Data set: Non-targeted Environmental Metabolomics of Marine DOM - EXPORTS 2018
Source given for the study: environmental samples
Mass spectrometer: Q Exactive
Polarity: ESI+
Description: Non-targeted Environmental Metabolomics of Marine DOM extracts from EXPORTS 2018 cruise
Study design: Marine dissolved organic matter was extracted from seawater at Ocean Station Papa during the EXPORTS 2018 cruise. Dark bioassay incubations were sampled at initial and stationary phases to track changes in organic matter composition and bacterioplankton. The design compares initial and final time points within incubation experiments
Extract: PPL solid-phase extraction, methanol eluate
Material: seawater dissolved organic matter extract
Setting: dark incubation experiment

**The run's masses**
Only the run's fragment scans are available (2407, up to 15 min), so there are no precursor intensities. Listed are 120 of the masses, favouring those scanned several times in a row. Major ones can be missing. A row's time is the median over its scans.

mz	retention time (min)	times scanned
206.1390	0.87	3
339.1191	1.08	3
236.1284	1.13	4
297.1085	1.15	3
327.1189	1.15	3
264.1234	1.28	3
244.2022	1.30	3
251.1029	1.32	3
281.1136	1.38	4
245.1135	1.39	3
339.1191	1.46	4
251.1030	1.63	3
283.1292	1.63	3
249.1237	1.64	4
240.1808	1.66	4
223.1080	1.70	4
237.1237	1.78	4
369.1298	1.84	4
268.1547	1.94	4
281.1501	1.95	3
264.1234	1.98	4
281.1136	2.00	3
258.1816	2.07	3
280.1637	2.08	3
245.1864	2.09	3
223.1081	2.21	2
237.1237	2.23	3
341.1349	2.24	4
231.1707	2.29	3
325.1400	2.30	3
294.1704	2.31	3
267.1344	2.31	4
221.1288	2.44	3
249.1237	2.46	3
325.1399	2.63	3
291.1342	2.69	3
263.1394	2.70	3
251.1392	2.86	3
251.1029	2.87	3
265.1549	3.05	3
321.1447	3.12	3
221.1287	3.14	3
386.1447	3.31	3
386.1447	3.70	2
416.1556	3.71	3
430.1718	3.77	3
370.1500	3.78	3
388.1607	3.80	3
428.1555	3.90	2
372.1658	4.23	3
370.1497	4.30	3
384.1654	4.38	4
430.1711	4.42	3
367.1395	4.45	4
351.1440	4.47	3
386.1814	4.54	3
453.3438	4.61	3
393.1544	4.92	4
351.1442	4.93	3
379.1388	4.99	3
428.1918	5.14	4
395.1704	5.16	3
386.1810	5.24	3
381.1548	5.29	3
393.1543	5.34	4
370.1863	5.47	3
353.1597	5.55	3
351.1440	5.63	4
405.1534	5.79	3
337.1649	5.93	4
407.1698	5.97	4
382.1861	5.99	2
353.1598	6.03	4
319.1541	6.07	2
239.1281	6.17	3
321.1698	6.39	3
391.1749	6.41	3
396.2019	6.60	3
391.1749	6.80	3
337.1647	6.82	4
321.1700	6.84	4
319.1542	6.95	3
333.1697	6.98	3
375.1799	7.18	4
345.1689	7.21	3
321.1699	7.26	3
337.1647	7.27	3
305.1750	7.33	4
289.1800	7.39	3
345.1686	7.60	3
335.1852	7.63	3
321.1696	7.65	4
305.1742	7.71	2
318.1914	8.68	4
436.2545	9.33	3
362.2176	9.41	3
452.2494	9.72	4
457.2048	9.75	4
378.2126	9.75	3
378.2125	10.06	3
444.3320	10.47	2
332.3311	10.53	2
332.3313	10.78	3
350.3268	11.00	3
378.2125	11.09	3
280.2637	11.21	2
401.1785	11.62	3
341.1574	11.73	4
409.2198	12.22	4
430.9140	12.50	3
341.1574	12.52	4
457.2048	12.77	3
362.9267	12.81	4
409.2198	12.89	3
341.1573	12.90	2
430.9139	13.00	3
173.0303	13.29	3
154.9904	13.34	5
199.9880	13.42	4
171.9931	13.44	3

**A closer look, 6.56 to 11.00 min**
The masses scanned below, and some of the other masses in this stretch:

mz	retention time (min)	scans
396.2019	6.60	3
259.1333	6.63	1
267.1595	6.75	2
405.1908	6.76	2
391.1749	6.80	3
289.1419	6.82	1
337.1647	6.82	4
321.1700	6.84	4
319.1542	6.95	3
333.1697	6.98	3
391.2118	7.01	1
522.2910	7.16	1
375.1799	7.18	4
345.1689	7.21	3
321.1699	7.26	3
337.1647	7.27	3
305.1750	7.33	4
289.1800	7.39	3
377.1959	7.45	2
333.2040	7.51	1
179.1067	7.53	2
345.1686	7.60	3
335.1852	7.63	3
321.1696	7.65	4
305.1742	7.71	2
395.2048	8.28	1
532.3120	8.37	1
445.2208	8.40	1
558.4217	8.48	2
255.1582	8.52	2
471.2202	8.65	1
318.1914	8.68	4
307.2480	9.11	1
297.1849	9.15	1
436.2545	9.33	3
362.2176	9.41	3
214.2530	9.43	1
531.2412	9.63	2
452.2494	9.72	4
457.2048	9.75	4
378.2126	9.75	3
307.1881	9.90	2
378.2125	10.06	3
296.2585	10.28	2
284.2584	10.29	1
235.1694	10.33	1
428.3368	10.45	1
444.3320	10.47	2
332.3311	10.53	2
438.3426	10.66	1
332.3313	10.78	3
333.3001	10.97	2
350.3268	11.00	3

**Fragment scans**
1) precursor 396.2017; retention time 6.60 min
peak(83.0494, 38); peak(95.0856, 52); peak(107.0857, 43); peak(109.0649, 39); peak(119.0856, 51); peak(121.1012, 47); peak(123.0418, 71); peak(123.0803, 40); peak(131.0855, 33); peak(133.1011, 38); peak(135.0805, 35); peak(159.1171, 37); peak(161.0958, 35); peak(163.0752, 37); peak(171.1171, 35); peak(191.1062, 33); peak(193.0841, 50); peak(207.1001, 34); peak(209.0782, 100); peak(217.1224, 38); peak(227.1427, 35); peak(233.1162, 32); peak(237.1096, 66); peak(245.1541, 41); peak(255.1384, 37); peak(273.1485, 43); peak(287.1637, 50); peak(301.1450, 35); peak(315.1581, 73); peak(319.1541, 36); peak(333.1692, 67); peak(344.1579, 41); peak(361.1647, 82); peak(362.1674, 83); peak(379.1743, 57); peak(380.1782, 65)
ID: Tentative composition C20H30NO7+.
Fragment ions: 83.0494 C5H7O+; 95.0856 C7H11+; 107.0857 C8H11+; 109.0649 C7H9O+; 119.0856 C9H11+; 121.1012 C9H13+; 131.0855 C10H11+; 133.1011 C10H13+; 135.0805 C9H11O+; 159.1171 C12H15+; 161.0958 C11H13O+; 163.0752 C10H11O2+; 171.1171 C13H15+; 191.1062 C12H15O2+; 217.1224 C14H17O2+; 227.1427 C16H19O+; 245.1541 C16H21O2+; 255.1384 C17H19O2+; 273.1485 C17H21O3+; 287.1637 C18H23O3+; 319.1541 C18H23O5+; 333.1692 C19H25O5+; 361.1647 C20H25O6+

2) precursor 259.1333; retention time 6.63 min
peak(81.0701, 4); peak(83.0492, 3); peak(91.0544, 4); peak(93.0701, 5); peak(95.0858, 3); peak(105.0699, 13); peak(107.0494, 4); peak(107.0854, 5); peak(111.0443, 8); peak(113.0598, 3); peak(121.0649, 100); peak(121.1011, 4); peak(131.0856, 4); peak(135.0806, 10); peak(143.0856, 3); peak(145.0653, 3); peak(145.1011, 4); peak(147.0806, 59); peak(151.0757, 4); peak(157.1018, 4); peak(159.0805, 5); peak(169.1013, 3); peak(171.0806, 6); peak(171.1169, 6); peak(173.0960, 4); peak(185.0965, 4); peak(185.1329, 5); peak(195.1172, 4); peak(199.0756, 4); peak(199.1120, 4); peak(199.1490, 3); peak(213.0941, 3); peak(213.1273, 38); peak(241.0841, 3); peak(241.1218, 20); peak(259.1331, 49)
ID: The ion is C16H19O3+.
Fragment ions: 81.0701 C6H9+; 93.0701 C7H9+; 105.0699 C8H9+; 107.0854 C8H11+; 111.0443 C6H7O2+; 121.0649 C8H9O+; 131.0856 C10H11+; 135.0806 C9H11O+; 147.0806 C10H11O+; 157.1018 C12H13+; 159.0805 C11H11O+; 171.0806 C12H11O+; 171.1169 C13H15+; 185.1329 C14H17+; 195.1172 C15H15+; 213.1273 C15H17O+; 241.1218 C16H17O2+; 259.1331 C16H19O3+ (precursor)

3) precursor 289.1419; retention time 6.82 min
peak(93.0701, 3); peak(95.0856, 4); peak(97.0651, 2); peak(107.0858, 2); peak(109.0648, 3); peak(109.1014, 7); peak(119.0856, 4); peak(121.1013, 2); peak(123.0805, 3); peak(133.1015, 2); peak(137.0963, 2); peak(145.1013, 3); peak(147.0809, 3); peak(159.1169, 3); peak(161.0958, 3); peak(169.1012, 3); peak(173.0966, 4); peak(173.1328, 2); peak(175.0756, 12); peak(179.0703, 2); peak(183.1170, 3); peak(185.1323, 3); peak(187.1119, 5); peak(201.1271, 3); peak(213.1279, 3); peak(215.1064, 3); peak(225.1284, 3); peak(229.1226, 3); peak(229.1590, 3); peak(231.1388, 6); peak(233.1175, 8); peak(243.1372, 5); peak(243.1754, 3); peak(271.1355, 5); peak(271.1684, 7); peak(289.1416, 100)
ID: Tentative composition C15H22NaO4+. This ion alone may not settle the call.
Fragment ions: 93.0701 C7H9+; 95.0856 C7H11+; 97.0651 C6H9O+; 107.0858 C8H11+; 109.0648 C7H9O+; 109.1014 C8H13+; 119.0856 C9H11+; 121.1013 C9H13+; 133.1015 C10H13+; 137.0963 C9H13O+; 145.1013 C11H13+; 147.0809 C10H11O+; 159.1169 C12H15+; 161.0958 C11H13O+; 169.1012 C13H13+; 173.0966 C12H13O+; 173.1328 C13H17+; 175.0756 C11H11O2+; 179.0703 C10H11O3+; 183.1170 C14H15+; 185.1323 C14H17+; 187.1119 C13H15O+; 201.1271 C14H17O+; 213.1279 C15H17O+; 215.1064 C14H15O2+; 229.1226 C15H17O2+; 231.1388 C15H19O2+; 233.1175 C14H17O3+; 289.1416 C15H22NaO4+ (precursor)

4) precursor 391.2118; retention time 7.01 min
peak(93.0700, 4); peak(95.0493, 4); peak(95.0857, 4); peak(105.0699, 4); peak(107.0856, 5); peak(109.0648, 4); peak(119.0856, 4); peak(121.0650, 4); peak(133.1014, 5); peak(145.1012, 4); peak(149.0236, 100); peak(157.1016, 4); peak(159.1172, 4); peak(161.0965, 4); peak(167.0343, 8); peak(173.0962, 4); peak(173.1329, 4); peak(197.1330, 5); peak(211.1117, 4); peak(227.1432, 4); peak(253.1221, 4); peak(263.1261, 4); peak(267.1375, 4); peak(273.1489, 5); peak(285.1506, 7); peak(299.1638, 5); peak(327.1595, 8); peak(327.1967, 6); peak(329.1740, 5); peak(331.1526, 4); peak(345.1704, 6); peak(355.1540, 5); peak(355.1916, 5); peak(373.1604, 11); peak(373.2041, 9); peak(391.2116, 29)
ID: The ion is C22H31O6+.
Fragment ions: 107.0856 C8H11+; 109.0648 C7H9O+; 119.0856 C9H11+; 121.0650 C8H9O+; 133.1014 C10H13+; 145.1012 C11H13+; 149.0236 C8H5O3+; 157.1016 C12H13+; 161.0965 C11H13O+; 167.0343 C8H7O4+; 197.1330 C15H17+; 227.1432 C16H19O+; 273.1489 C17H21O3+; 299.1638 C19H23O3+; 327.1595 C20H23O4+; 327.1967 C21H27O3+; 329.1740 C20H25O4+; 345.1704 C20H25O5+; 355.1916 C22H27O4+; 391.2116 C22H31O6+ (precursor)

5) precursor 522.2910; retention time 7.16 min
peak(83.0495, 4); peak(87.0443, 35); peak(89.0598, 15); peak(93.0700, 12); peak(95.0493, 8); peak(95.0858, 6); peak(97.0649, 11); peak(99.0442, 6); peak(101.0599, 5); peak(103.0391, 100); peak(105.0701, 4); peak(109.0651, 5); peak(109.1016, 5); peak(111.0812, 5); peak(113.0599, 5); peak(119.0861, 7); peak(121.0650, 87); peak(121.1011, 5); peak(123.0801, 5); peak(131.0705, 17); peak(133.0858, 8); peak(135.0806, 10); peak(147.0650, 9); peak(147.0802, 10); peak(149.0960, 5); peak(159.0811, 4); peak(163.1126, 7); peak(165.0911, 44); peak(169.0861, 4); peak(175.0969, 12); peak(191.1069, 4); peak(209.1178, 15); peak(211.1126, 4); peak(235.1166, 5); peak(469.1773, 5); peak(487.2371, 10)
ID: Likely formula C24H40O11 ([M+NH4]+, ion C24H44NO11+). Likely class: Phenol ethers.
Candidates for C24H40O11 [M+NH4]+, with the chance of each: O=C(O)COCCOCCOCCOCCOCCOCCOCCOCCOc1ccccc1, p=27%; none of these, p=73%
Fragment ions: 83.0495 C5H7O+; 87.0443 C4H7O2+; 89.0598 C4H9O2+; 93.0700 C7H9+; 95.0493 C6H7O+; 95.0858 C7H11+; 97.0649 C6H9O+; 99.0442 C5H7O2+; 101.0599 C5H9O2+; 103.0391 C4H7O3+; 105.0701 C8H9+; 109.0651 C7H9O+; 109.1016 C8H13+; 111.0812 C7H11O+; 113.0599 C6H9O2+; 119.0861 C9H11+; 121.0650 C8H9O+; 121.1011 C9H13+; 131.0705 C6H11O3+; 133.0858 C6H13O3+; 135.0806 C9H11O+; 147.0650 C6H11O4+; 147.0802 C10H11O+; 149.0960 C10H13O+; 159.0811 C11H11O+; 163.1126 C11H15O+; 165.0911 C10H13O2+; 169.0861 C9H13O3+; 175.0969 C8H15O4+; 191.1069 C12H15O2+; 209.1178 C12H17O3+; 211.1126 C15H15O+

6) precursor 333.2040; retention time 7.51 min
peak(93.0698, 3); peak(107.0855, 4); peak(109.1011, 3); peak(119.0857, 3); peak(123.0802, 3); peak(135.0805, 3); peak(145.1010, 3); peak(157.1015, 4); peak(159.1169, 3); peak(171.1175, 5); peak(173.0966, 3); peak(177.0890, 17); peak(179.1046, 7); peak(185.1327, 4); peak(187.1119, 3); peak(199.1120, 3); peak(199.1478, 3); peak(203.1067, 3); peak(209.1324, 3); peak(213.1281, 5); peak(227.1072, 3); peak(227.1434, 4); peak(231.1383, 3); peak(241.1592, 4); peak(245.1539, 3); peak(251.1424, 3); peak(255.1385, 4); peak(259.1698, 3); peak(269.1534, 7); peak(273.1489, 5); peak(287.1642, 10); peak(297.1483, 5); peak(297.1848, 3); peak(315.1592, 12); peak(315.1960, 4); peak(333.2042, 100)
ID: Tentative composition C18H30NaO4+. The call may need more than this one scan.
Fragment ions: 93.0698 C7H9+; 107.0855 C8H11+; 109.1011 C8H13+; 119.0857 C9H11+; 135.0805 C9H11O+; 145.1010 C11H13+; 157.1015 C12H13+; 159.1169 C12H15+; 171.1175 C13H15+; 173.0966 C12H13O+; 177.0890 C9H14NaO2+; 179.1046 C9H16NaO2+; 199.1478 C15H19+; 209.1324 C16H17+; 213.1281 C15H17O+; 227.1434 C16H19O+; 231.1383 C15H19O2+; 241.1592 C17H21O+; 245.1539 C16H21O2+; 259.1698 C17H23O2+; 333.2042 C18H30NaO4+ (precursor)

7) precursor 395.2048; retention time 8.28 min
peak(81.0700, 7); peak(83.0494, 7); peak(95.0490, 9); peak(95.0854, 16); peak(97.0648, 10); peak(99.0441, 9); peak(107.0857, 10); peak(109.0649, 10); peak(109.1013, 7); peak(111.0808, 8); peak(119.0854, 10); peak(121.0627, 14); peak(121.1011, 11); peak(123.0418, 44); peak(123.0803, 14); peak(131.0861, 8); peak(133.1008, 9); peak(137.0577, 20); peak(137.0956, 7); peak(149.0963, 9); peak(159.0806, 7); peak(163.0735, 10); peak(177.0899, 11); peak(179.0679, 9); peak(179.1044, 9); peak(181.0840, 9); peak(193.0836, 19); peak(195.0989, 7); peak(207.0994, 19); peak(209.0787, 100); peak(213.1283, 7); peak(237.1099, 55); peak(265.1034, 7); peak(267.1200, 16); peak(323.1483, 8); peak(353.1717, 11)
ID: Small ions: 149.0963 C10H13O+, 133.1008 C10H13+, 121.1011 C9H13+, 119.0854 C9H11+, 111.0808 C7H11O+, 109.1013 C8H13+, 109.0649 C7H9O+, 107.0857 C8H11+, 99.0441 C5H7O2+, 97.0648 C6H9O+, 95.0854 C7H11+, 95.0490 C6H7O+, 83.0494 C5H7O+, 81.0700 C6H9+. No confident formula. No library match.

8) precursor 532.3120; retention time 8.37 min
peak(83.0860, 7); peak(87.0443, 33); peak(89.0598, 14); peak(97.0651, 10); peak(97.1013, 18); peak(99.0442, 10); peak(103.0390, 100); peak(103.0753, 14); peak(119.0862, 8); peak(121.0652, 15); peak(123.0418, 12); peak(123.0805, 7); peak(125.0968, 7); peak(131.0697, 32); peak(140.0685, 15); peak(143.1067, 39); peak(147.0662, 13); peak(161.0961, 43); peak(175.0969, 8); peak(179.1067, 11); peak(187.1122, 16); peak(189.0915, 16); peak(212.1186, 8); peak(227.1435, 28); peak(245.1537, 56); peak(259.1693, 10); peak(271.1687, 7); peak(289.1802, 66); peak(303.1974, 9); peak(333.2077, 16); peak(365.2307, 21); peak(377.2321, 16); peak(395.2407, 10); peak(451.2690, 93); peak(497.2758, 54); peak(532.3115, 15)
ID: Likely formula C26H42O10 ([M+NH4]+, ion C26H46NO10+).
Fragment ions: 83.0860 C6H11+; 87.0443 C4H7O2+; 89.0598 C4H9O2+; 97.0651 C6H9O+; 97.1013 C7H13+; 99.0442 C5H7O2+; 103.0390 C4H7O3+; 103.0753 C5H11O2+; 119.0862 C9H11+; 121.0652 C8H9O+; 125.0968 C8H13O+; 131.0697 C6H11O3+; 143.1067 C8H15O2+; 147.0662 C6H11O4+; 161.0961 C11H13O+; 175.0969 C8H15O4+; 179.1067 C11H15O2+; 187.1122 C13H15O+; 189.0915 C12H13O2+; 227.1435 C16H19O+; 245.1537 C16H21O2+; 259.1693 C17H23O2+; 271.1687 C18H23O2+; 289.1802 C18H25O3+; 451.2690 C25H39O7+; 497.2758 C26H41O9+; 532.3115 C26H46NO10+ (precursor)

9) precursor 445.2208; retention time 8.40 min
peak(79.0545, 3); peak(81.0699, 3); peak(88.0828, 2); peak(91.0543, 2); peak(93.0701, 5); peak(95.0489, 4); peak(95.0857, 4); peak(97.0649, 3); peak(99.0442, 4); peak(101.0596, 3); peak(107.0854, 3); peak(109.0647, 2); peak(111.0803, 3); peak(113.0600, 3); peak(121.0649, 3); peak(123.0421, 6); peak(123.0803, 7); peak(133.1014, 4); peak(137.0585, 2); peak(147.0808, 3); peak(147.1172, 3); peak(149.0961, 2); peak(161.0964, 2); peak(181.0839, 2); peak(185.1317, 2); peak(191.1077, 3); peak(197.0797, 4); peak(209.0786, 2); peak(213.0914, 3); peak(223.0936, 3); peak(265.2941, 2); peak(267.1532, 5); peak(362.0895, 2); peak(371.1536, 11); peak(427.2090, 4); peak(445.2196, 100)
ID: Likely formula C23H34O7 ([M+Na]+, ion C23H34NaO7+). This scan alone may not settle the call.
Fragment ions: 79.0545 C6H7+; 81.0699 C6H9+; 91.0543 C7H7+; 93.0701 C7H9+; 95.0489 C6H7O+; 95.0857 C7H11+; 97.0649 C6H9O+; 99.0442 C5H7O2+; 101.0596 C5H9O2+; 107.0854 C8H11+; 109.0647 C7H9O+; 111.0803 C7H11O+; 113.0600 C6H9O2+; 121.0649 C8H9O+; 123.0421 C5H8NaO2+; 133.1014 C10H13+; 147.0808 C10H11O+; 147.1172 C11H15+; 149.0961 C10H13O+; 161.0964 C11H13O+; 181.0839 C8H14NaO3+; 185.1317 C14H17+; 191.1077 C12H15O2+; 209.0786 C9H14NaO4+; 213.0914 C14H13O2+; 223.0936 C10H16NaO4+; 427.2090 C23H32NaO6+; 445.2196 C23H34NaO7+ (precursor)

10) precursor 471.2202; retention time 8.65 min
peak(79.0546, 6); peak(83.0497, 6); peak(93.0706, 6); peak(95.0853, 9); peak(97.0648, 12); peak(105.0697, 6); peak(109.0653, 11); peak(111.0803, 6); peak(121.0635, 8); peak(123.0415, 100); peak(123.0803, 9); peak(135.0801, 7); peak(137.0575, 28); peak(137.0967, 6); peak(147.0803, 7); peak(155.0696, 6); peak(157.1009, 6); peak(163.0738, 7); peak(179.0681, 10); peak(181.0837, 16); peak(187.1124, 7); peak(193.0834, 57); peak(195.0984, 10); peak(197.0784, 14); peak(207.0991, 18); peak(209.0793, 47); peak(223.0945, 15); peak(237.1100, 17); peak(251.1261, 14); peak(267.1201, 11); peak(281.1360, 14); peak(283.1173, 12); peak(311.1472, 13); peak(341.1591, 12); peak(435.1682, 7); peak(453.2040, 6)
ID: Likely formula C21H36O10 ([M+Na]+, ion C21H36NaO10+).
Fragment ions: 79.0546 C6H7+; 83.0497 C5H7O+; 93.0706 C7H9+; 95.0853 C7H11+; 97.0648 C6H9O+; 105.0697 C8H9+; 109.0653 C7H9O+; 111.0803 C7H11O+; 121.0635 C6H10NaO+; 123.0415 C5H8NaO2+; 135.0801 C9H11O+; 137.0575 C6H10NaO2+; 137.0967 C9H13O+; 147.0803 C10H11O+; 155.0696 C8H11O3+; 157.1009 C12H13+; 163.0738 C8H12NaO2+; 179.0681 C8H12NaO3+; 181.0837 C8H14NaO3+; 187.1124 C13H15O+; 193.0834 C9H14NaO3+; 195.0984 C9H16NaO3+; 197.0784 C8H14NaO4+; 207.0991 C10H16NaO3+; 209.0793 C9H14NaO4+; 223.0945 C10H16NaO4+; 237.1100 C11H18NaO4+; 251.1261 C12H20NaO4+; 267.1201 C12H20NaO5+; 281.1360 C13H22NaO5+; 283.1173 C14H19O6+; 311.1472 C14H24NaO6+; 341.1591 C17H25O7+

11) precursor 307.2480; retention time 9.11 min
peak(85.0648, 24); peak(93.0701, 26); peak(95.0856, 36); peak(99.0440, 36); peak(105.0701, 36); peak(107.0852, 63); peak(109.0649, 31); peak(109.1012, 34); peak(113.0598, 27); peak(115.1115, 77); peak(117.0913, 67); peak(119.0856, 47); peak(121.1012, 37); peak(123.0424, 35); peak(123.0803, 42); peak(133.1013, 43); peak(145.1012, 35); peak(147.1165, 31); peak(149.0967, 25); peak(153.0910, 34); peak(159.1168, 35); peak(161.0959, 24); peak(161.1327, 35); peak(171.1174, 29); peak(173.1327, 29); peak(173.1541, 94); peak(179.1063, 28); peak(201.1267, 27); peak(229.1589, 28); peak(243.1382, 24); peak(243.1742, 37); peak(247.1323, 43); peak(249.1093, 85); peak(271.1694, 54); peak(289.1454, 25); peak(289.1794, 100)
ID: Likely formula C16H34O5 ([M+H]+, ion C16H35O5+).
Candidates for C16H34O5 [M+H]+, with the chance of each: CCCCOCC(C)OCC(C)OCC(C)OCC(C)O, p=9%; 2-[2-[2-(2-butoxypropoxy)propoxy]propoxy]propan-1-ol, CCCCOC(C)COC(C)COC(C)COC(C)CO, p=3%; none of these, p=88%
Fragment ions: 85.0648 C5H9O+; 93.0701 C7H9+; 95.0856 C7H11+; 99.0440 C5H7O2+; 105.0701 C8H9+; 107.0852 C8H11+; 109.0649 C7H9O+; 109.1012 C8H13+; 113.0598 C6H9O2+; 115.1115 C7H15O+; 117.0913 C6H13O2+; 119.0856 C9H11+; 121.1012 C9H13+; 133.1013 C10H13+; 145.1012 C11H13+; 147.1165 C11H15+; 149.0967 C10H13O+; 153.0910 C9H13O2+; 159.1168 C12H15+; 161.1327 C12H17+; 173.1541 C10H21O2+

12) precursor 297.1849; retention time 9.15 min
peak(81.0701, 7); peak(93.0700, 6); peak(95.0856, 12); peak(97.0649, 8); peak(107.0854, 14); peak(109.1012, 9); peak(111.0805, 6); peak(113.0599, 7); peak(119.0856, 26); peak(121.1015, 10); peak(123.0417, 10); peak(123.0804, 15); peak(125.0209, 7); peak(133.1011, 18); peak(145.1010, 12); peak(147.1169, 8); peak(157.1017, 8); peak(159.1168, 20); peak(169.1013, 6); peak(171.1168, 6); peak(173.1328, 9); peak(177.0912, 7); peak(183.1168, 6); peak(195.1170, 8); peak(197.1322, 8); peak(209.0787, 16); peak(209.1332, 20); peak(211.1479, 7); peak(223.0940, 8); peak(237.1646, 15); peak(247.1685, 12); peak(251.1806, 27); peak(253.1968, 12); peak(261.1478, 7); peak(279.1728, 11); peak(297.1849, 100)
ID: The ion is C20H25O2+.
Fragment ions: 81.0701 C6H9+; 93.0700 C7H9+; 95.0856 C7H11+; 97.0649 C6H9O+; 107.0854 C8H11+; 109.1012 C8H13+; 111.0805 C7H11O+; 113.0599 C6H9O2+; 119.0856 C9H11+; 121.1015 C9H13+; 133.1011 C10H13+; 145.1010 C11H13+; 147.1169 C11H15+; 157.1017 C12H13+; 159.1168 C12H15+; 169.1013 C13H13+; 171.1168 C13H15+; 173.1328 C13H17+; 177.0912 C11H13O2+; 183.1168 C14H15+; 195.1170 C15H15+; 197.1322 C15H17+; 209.1332 C16H17+; 211.1479 C16H19+; 237.1646 C18H21+; 247.1685 C16H23O2+; 297.1849 C20H25O2+ (precursor)

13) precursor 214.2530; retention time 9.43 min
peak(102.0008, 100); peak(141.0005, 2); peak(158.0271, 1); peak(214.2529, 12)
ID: Tentative composition C14H32N+. Some main peaks are unassigned, so the spectrum may be mixed.

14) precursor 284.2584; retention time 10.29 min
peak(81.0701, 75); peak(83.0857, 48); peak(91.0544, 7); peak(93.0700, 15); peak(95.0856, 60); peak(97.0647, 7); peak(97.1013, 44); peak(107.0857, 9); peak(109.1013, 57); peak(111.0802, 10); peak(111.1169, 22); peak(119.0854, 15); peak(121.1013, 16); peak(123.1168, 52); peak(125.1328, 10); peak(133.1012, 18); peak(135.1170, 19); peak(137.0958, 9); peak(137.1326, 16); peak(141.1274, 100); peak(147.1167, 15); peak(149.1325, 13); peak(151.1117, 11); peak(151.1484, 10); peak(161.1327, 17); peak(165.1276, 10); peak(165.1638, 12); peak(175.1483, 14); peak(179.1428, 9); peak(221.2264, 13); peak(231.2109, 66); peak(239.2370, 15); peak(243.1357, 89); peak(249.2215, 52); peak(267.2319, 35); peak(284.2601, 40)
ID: The ion is C17H34NO2+.
Fragment ions: 81.0701 C6H9+; 83.0857 C6H11+; 91.0544 C7H7+; 93.0700 C7H9+; 95.0856 C7H11+; 97.0647 C6H9O+; 97.1013 C7H13+; 107.0857 C8H11+; 109.1013 C8H13+; 111.0802 C7H11O+; 111.1169 C8H15+; 119.0854 C9H11+; 121.1013 C9H13+; 123.1168 C9H15+; 125.1328 C9H17+; 133.1012 C10H13+; 135.1170 C10H15+; 137.0958 C9H13O+; 137.1326 C10H17+; 141.1274 C9H17O+; 147.1167 C11H15+; 149.1325 C11H17+; 151.1117 C10H15O+; 151.1484 C11H19+; 165.1638 C12H21+; 221.2264 C16H29+; 231.2109 C17H27+; 239.2370 C16H31O+; 249.2215 C17H29O+; 267.2319 C17H31O2+; 284.2601 C17H34NO2+ (precursor)

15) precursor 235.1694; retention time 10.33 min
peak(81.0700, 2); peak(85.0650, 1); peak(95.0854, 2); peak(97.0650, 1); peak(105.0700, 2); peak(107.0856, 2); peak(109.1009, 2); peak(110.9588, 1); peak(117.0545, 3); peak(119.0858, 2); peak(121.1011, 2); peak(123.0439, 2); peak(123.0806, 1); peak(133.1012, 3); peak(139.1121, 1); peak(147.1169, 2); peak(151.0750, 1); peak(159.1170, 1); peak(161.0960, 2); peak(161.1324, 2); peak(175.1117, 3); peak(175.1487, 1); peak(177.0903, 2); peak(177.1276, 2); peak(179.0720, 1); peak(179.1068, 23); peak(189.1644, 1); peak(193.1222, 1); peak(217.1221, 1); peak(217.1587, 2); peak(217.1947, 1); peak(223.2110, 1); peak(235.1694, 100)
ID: Likely formula C15H22O2 ([M+H]+, ion C15H23O2+).
Candidates for C15H22O2 [M+H]+, with the chance of each: 3,5-Ditert-butyl-4-hydroxybenzaldehyde, CC(C)(C)c1cc(C=O)cc(C(C)(C)C)c1O, p=16%; 3,5-Di-tert-butylsalicylaldehyde, CC(C)(C)c1cc(C=O)c(O)c(C(C)(C)C)c1, p=4%; none of these, p=80%
Fragment ions: 81.0700 C6H9+; 85.0650 C5H9O+; 95.0854 C7H11+; 105.0700 C8H9+; 107.0856 C8H11+; 109.1009 C8H13+; 119.0858 C9H11+; 121.1011 C9H13+; 123.0439 C7H7O2+; 133.1012 C10H13+; 139.1121 C9H15O+; 147.1169 C11H15+; 159.1170 C12H15+; 161.0960 C11H13O+; 161.1324 C12H17+; 175.1117 C12H15O+; 175.1487 C13H19+; 177.0903 C11H13O2+; 177.1276 C12H17O+; 179.1068 C11H15O2+; 189.1644 C14H21+; 193.1222 C12H17O2+; 217.1587 C15H21O+; 235.1694 C15H23O2+ (precursor)

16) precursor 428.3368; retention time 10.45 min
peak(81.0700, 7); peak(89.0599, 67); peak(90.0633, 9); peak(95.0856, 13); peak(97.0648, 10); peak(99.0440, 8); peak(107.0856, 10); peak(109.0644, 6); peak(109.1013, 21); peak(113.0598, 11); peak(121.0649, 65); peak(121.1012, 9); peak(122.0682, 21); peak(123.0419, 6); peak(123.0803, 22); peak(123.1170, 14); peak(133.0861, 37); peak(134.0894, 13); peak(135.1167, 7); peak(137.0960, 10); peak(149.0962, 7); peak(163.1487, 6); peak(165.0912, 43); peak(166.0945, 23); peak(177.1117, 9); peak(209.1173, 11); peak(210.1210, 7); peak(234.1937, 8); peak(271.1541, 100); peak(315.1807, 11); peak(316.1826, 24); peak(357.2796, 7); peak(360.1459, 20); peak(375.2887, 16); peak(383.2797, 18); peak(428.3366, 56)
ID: Likely formula C24H42O5 ([M+NH4]+, ion C24H46NO5+).
Fragment ions: 81.0700 C6H9+; 95.0856 C7H11+; 97.0648 C6H9O+; 99.0440 C5H7O2+; 107.0856 C8H11+; 109.0644 C7H9O+; 109.1013 C8H13+; 113.0598 C6H9O2+; 121.0649 C8H9O+; 121.1012 C9H13+; 123.1170 C9H15+; 135.1167 C10H15+; 137.0960 C9H13O+; 149.0962 C10H13O+; 163.1487 C12H19+; 165.0912 C10H13O2+; 209.1173 C12H17O3+; 271.1541 C14H23O5+; 357.2796 C24H37O2+; 375.2887 C24H39O3+; 383.2797 C22H39O5+; 428.3366 C24H46NO5+ (precursor)

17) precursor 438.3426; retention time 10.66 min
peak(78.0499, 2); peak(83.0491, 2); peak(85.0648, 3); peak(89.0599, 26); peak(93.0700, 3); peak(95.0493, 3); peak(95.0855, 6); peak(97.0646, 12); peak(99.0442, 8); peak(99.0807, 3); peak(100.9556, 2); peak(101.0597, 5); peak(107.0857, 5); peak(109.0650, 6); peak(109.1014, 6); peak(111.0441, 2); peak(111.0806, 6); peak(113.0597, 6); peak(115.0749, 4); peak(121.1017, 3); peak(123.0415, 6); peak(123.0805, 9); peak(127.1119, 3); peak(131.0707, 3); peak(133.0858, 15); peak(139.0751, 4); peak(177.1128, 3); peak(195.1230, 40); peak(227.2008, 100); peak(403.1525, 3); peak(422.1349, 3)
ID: Likely formula C22H44O7 ([M+NH4]+, ion C22H48NO7+).
Candidates for C22H44O7 [M+NH4]+, with the chance of each: CCCCCCCCCCCC(=O)OCCOCCOCCOCCOCCO, p=44%; none of these, p=56%
Fragment ions: 89.0599 C4H9O2+; 95.0855 C7H11+; 97.0646 C6H9O+; 99.0442 C5H7O2+; 101.0597 C5H9O2+; 107.0857 C8H11+; 109.0650 C7H9O+; 109.1014 C8H13+; 111.0806 C7H11O+; 113.0597 C6H9O2+; 133.0858 C6H13O3+; 195.1230 C8H19O5+; 227.2008 C14H27O2+

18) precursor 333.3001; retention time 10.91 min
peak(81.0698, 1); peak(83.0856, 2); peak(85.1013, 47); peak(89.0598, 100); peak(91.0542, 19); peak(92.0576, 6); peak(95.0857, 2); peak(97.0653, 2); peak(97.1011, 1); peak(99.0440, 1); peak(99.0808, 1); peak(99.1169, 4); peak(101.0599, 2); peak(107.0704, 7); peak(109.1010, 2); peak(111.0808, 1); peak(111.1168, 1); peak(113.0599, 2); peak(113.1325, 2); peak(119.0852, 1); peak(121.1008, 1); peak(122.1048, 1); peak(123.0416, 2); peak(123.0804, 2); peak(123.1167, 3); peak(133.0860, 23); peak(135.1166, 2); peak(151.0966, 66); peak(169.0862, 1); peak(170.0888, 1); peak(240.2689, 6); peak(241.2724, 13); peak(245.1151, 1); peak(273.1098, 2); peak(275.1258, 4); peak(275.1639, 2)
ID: The ion is C19H41O4+. Likely class: Organooxygen compounds.
Fragment ions: 85.1013 C6H13+; 91.0542 C7H7+; 107.0704 C4H11O3+; 151.0966 C6H15O4+

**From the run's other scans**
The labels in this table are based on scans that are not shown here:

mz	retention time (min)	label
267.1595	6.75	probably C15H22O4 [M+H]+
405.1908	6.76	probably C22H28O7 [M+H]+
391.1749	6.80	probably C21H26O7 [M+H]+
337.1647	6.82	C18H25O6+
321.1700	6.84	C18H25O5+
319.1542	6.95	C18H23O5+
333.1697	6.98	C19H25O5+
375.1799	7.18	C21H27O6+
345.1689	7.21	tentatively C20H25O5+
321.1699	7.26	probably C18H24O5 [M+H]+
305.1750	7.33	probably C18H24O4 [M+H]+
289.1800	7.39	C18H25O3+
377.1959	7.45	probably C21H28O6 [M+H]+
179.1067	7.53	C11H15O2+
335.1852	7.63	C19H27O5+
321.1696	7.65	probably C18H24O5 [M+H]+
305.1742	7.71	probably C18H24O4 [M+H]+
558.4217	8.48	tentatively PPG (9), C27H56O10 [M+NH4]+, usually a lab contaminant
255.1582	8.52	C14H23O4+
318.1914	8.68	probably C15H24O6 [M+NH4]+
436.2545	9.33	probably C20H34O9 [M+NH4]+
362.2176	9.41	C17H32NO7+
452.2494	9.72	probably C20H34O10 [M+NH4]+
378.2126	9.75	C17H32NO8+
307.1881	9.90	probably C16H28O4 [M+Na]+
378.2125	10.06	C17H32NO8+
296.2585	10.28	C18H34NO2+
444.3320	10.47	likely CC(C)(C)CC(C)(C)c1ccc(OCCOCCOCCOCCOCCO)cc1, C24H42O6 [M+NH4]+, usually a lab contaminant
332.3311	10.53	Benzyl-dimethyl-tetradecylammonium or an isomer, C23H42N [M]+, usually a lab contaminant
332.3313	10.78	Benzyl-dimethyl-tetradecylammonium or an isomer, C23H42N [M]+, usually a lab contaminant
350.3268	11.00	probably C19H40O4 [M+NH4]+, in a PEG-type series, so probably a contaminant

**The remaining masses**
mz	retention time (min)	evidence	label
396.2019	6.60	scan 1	tentatively C20H30NO7+
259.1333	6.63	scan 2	C16H19O3+
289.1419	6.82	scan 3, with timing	probably [M+Na]+ of the molecule that gives 267.1595 (C15H22O4)
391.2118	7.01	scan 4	C22H31O6+
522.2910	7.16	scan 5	probably C24H40O11 [M+NH4]+, in a PEG-type series, so probably a contaminant
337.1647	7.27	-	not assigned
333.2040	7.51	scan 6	tentatively C18H30NaO4+
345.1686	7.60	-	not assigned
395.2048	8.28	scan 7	not assigned
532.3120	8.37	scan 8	probably C26H42O10 [M+NH4]+
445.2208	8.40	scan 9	probably C23H34O7 [M+Na]+
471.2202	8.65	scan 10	probably C21H36O10 [M+Na]+
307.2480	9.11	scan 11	probably C16H34O5 [M+H]+
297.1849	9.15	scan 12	C20H25O2+
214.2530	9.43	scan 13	tentatively C14H32N+ (the spectrum may be mixed)
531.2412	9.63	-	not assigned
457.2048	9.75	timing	probably [M+Na]+ of the molecule that gives 452.2494 (C20H34O10)
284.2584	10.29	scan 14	C17H34NO2+
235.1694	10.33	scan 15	probably C15H22O2 [M+H]+
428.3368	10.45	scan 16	probably C24H42O5 [M+NH4]+
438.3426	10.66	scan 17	probably C22H44O7 [M+NH4]+
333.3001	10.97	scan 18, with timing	probably [M+H]+ of the molecule that gives 350.3268 (C19H40O4), in a PEG-type series, so probably a contaminant

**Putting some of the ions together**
- At 6.75 min, 2 masses probably come from one molecule, C15H22O4: 267.1595 [M+H]+ and 289.1419 [M+Na]+.
- At 9.72 min, 2 masses probably come from one molecule, C20H34O10: 452.2494 [M+NH4]+ and 457.2048 [M+Na]+.
- At 11.00 min, 2 masses probably come from one molecule, C19H40O4, in a PEG-type series, so probably a contaminant: 350.3268 [M+NH4]+ and 333.3001 [M+H]+.